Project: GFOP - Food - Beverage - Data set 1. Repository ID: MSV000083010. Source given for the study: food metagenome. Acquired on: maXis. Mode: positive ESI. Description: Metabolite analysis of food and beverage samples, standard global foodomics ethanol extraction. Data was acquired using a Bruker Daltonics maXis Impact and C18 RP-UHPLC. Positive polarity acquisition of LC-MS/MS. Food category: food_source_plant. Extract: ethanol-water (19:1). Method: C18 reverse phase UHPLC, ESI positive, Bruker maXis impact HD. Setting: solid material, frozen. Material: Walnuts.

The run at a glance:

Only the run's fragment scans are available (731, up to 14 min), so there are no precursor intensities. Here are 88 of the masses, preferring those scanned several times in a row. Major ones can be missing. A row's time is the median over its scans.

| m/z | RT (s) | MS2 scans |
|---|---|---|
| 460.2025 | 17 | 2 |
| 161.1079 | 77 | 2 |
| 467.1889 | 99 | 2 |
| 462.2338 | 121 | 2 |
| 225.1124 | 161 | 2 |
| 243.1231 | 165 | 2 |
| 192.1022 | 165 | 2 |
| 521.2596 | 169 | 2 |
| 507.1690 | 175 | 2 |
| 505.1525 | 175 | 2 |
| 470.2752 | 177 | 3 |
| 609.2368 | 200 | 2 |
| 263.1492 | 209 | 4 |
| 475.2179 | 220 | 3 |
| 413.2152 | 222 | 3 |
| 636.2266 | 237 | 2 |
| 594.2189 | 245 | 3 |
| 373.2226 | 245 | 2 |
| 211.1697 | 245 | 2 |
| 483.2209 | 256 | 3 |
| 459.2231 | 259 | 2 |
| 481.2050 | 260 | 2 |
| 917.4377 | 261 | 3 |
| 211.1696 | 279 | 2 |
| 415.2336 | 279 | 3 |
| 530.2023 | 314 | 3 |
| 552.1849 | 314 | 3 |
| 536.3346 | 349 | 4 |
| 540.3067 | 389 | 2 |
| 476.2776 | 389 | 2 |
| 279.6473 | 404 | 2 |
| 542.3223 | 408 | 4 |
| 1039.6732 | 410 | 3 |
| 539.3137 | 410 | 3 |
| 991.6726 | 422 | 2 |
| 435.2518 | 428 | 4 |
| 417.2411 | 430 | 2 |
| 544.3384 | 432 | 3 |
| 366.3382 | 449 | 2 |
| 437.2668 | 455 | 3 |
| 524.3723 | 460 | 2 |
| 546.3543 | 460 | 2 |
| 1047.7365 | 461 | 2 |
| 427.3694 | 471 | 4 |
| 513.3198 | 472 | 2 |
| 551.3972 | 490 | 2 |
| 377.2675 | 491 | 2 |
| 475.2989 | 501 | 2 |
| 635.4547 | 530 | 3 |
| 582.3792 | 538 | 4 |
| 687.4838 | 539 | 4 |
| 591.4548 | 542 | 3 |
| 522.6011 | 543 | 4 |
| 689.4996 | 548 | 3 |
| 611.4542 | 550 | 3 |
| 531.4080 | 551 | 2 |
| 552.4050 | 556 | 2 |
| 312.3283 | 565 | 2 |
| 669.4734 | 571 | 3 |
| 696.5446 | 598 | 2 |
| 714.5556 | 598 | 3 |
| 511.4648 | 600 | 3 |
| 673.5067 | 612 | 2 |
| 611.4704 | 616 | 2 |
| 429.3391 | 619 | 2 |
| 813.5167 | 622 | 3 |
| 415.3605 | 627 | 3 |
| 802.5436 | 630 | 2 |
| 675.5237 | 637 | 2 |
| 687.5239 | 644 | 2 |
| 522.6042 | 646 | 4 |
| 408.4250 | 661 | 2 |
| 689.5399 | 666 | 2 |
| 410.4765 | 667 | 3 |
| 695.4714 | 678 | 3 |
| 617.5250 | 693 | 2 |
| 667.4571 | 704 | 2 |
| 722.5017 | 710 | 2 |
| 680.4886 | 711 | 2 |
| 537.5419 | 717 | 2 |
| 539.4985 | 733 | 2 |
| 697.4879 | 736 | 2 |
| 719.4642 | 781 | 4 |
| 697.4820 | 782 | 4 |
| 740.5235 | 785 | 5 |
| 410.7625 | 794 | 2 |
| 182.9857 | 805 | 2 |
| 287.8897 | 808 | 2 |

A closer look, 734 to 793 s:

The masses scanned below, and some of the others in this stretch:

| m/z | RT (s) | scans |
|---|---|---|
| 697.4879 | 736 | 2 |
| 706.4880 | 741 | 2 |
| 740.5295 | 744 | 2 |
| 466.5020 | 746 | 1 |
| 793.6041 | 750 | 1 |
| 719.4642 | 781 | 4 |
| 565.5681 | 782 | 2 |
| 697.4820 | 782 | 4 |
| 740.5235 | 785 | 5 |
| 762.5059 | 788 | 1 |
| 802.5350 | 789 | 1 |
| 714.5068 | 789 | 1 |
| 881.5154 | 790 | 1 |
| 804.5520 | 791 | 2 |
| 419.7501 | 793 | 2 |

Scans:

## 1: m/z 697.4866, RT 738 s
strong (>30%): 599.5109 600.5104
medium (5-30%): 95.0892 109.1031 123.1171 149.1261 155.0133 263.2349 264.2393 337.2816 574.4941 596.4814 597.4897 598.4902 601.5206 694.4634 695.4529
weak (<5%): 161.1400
Precursor loses H3PO4 to 599.5109. Fragments with one fitting formula: 123.1171 C9H15+.

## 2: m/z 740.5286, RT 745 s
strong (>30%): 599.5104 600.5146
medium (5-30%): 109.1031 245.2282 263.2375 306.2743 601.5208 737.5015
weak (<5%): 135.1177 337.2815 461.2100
Ion formula C41H75NO8P+; adduct and structure open.

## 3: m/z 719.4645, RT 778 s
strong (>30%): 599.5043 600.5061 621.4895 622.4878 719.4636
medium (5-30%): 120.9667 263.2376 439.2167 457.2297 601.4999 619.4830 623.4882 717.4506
C39H69NaO8P+; most likely C39H69O8P as [M+Na]+. No structure assigned.
Annotated peaks:
719.4636: C39H69NaO8P+ (precursor)
621.4895: C39H66NaO4+ (loss of H3PO4)
619.4830: C36H69NaO4P+ (loss of C3O4)
599.5043: C37H68NaO4+
263.2376: C18H31O+

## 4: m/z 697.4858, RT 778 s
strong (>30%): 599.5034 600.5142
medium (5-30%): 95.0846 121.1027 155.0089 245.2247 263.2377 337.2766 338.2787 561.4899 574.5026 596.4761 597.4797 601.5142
Elutes with scan 3, and the two masses fit one molecule, C39H69O8P, as [M+Na]+ there and [M+H]+ here. Tentatively the lipid PA 36:4 (C39H69O8P, [M+H]+).
Annotated peaks:
600.5142: C39H68O4+•
599.5034: C39H67O4+ (loss of H3PO4)
561.4899: C36H65O4+
337.2766: C21H37O3+
263.2377: C18H31O+

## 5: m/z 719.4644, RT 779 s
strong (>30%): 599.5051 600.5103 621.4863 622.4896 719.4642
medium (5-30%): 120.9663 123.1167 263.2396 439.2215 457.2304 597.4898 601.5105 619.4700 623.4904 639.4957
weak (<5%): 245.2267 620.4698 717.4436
Comes out with scan 4, and together they fit one molecule, C39H69O8P, as [M+H]+ there and [M+Na]+ here. That would make the ion C39H69NaO8P+.
Annotated peaks:
719.4642: C39H69NaO8P+ (precursor)
639.4957: C39H68NaO5+ (loss of HPO3)
621.4863: C39H66NaO4+ (loss of H3PO4)
599.5051: C37H68NaO4+
597.4898: C37H66NaO4+
439.2215: C21H37NaO6P+
245.2267: C18H29+
123.1167: C9H15+

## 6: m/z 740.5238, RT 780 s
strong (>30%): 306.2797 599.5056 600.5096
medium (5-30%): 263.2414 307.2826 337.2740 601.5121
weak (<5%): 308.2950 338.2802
Fragments are those of a phosphatidylethanolamine. Mass fits PE 36:4, C41H74NO8P, as [M+H]+.
Annotated peaks:
599.5056: C39H67O4+
337.2740: C21H37O3+
308.2950: C20H38NO+
306.2797: C20H36NO+

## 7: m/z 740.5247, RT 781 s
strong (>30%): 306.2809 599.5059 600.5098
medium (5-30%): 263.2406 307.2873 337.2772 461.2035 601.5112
Fragments are those of a phosphatidylethanolamine. Mass fits PE 36:4, C41H74NO8P, as [M+H]+.
Annotated peaks:
599.5059: C39H67O4+
306.2809: C20H36NO+

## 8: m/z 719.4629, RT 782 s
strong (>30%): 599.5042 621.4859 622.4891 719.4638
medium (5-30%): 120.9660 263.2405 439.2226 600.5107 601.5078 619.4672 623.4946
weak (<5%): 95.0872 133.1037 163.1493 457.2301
Elutes with scan 4, and together they fit one molecule, C39H69O8P, as [M+H]+ there and [M+Na]+ here. So this ion is probably C39H69NaO8P+.
Annotated peaks:
719.4638: C39H69NaO8P+ (precursor)
621.4859: C39H66NaO4+ (loss of H3PO4)
599.5042: C37H68NaO4+
439.2226: C21H37NaO6P+
163.1493: C12H19+

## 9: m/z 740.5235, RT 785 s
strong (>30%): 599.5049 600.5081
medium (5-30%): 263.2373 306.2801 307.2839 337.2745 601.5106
Fragments are those of a phosphatidylethanolamine. Mass fits PE 36:4, C41H74NO8P, as [M+H]+.
Annotated peaks:
599.5049: C39H67O4+
337.2745: C21H37O3+
306.2801: C20H36NO+
263.2373: C18H31O+

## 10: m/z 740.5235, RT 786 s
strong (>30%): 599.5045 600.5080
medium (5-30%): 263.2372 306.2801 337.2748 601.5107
PE 36:4, C41H74NO8P, [M+H]+; phosphatidylethanolamine by its class-specific fragments.
Annotated peaks:
599.5045: C39H67O4+
337.2748: C21H37O3+
306.2801: C20H36NO+
263.2372: C18H31O+

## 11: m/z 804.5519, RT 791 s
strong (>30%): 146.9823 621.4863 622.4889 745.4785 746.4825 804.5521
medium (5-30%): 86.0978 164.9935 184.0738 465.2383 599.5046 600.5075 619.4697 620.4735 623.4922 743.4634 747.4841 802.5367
C44H80NNaO8P+; most likely C44H80NO8P as [M+Na]+. No structure assigned.
Annotated peaks:
804.5521: C44H80NNaO8P+ (precursor)
745.4785: C41H71NaO8P+ (loss of C3H9N)
465.2383: C23H39NaO6P+
164.9935: C2H7NaO5P+
146.9823: C2H5NaO4P+

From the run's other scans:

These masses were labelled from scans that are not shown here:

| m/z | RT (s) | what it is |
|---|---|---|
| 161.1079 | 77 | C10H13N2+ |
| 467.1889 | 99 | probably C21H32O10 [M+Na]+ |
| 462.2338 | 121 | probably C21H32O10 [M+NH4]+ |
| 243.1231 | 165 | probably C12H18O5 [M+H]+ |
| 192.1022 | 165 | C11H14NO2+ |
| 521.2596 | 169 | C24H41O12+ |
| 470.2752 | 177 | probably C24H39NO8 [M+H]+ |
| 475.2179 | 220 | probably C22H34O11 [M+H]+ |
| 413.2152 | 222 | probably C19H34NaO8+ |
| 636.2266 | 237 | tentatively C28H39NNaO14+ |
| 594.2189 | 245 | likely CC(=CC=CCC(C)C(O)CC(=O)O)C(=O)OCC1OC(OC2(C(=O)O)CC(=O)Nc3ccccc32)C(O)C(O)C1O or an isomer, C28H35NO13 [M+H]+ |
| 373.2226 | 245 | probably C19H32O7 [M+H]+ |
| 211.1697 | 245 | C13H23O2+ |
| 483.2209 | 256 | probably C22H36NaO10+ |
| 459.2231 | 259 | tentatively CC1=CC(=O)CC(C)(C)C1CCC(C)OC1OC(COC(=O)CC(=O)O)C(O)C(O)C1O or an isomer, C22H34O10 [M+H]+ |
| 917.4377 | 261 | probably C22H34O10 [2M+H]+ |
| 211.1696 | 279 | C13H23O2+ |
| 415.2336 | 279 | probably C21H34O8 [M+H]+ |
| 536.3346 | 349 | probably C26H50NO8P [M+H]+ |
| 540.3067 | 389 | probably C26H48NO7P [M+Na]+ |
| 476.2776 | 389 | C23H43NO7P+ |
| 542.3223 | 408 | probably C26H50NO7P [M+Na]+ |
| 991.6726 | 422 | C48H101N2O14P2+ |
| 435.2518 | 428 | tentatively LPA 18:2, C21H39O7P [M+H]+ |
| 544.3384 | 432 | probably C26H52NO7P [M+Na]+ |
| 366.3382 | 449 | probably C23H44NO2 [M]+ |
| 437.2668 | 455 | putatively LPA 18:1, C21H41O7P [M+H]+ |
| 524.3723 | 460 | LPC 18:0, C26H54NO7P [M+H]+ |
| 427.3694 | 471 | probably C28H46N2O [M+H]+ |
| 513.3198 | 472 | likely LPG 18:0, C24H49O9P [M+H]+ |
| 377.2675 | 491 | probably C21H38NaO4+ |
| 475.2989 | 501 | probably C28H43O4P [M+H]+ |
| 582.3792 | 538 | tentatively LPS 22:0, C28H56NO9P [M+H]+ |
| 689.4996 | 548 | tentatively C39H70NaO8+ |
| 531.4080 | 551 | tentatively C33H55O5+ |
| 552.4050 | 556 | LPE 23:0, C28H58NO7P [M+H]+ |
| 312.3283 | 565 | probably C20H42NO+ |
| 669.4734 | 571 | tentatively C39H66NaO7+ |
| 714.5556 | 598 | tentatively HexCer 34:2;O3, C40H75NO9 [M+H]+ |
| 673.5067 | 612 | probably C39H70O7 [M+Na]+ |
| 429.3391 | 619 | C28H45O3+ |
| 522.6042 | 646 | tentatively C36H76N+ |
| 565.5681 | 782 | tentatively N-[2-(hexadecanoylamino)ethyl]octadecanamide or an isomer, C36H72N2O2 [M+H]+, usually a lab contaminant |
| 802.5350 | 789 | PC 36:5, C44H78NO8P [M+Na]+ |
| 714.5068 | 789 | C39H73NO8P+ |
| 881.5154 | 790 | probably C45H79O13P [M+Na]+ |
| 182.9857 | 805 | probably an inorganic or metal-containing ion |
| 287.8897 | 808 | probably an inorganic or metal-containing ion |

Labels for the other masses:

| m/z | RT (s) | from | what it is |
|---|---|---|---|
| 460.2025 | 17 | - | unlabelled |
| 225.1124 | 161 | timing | probably [M+H-H2O]+ of the molecule that gives 243.1231 (C12H18O5) |
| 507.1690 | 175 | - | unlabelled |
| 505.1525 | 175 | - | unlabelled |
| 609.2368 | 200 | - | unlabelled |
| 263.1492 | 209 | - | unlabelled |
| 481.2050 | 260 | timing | probably [M+Na]+ of the molecule that gives 459.2231 (C22H34O10) |
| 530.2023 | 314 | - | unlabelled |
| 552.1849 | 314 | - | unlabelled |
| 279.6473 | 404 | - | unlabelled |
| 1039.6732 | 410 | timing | probably [2M+H]+ of the molecule that gives 542.3223 (C26H50NO7P) |
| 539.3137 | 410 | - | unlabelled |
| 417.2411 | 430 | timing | probably [M+H-H2O]+ of the molecule that gives 435.2518 (tentatively LPA 18:2) |
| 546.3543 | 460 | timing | probably [M+Na]+ of the molecule that gives 524.3723 (LPC 18:0) |
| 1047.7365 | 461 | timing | probably [2M+H]+ of the molecule that gives 524.3723 (LPC 18:0) |
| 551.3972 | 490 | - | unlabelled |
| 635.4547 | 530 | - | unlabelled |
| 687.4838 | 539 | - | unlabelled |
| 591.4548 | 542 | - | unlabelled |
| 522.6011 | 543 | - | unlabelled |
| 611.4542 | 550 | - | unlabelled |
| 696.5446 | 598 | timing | probably [M+H-H2O]+ of the molecule that gives 714.5556 (tentatively HexCer 34:2;O3) |
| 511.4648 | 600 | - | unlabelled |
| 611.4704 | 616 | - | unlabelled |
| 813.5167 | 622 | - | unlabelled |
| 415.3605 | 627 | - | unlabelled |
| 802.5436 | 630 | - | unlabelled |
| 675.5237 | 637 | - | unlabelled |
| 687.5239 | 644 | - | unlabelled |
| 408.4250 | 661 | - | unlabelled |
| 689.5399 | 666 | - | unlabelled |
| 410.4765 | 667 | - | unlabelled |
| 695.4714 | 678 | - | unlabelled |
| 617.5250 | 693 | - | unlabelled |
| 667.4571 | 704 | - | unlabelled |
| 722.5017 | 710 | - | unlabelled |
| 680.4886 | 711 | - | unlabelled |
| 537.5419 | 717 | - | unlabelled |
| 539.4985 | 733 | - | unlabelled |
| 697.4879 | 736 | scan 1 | unlabelled |
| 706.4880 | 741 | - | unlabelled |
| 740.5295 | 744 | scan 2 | probably C41H75NO8P+ |
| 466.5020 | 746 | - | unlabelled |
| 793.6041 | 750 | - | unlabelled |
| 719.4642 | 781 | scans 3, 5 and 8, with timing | probably [M+Na]+ of the molecule that gives 697.4820 (tentatively PA 36:4) |
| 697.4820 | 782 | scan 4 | tentatively PA 36:4, C39H69O8P [M+H]+ |
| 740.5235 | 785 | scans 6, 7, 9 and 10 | PE 36:4, C41H74NO8P [M+H]+ |
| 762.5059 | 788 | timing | probably [M+Na]+ of the molecule that gives 740.5235 (PE 36:4) |
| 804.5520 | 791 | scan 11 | probably C44H80NO8P [M+Na]+ |
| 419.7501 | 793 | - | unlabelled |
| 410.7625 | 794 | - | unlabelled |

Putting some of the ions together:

- At 165 s, 2 masses probably come from one molecule, C12H18O5: 243.1231 [M+H]+ and 225.1124 [M+H-H2O]+.
- At 259 s, 2 masses probably come from one molecule, tentatively CC1=CC(=O)CC(C)(C)C1CCC(C)OC1OC(COC(=O)CC(=O)O)C(O)C(O)C1O or an isomer (C22H34O10): 459.2231 [M+H]+ and 481.2050 [M+Na]+.
- At 408 s, 2 masses probably come from one molecule, C26H50NO7P: 542.3223 [M+Na]+ and 1039.6732 [2M+H]+.
- At 428 s, 2 masses probably come from one molecule, tentatively LPA 18:2 (C21H39O7P): 435.2518 [M+H]+ and 417.2411 [M+H-H2O]+.
- At 460 s, 3 masses probably come from one molecule, LPC 18:0 (C26H54NO7P): 524.3723 [M+H]+, 546.3543 [M+Na]+ and 1047.7365 [2M+H]+.
- At 598 s, 2 masses probably come from one molecule, tentatively HexCer 34:2;O3 (C40H75NO9): 714.5556 [M+H]+ and 696.5446 [M+H-H2O]+.
- At 782 s, 2 masses probably come from one molecule, tentatively PA 36:4 (C39H69O8P): 697.4820 [M+H]+ and 719.4642 [M+Na]+.
- At 785 s, 2 masses probably come from one molecule, PE 36:4 (C41H74NO8P): 740.5235 [M+H]+ and 762.5059 [M+Na]+.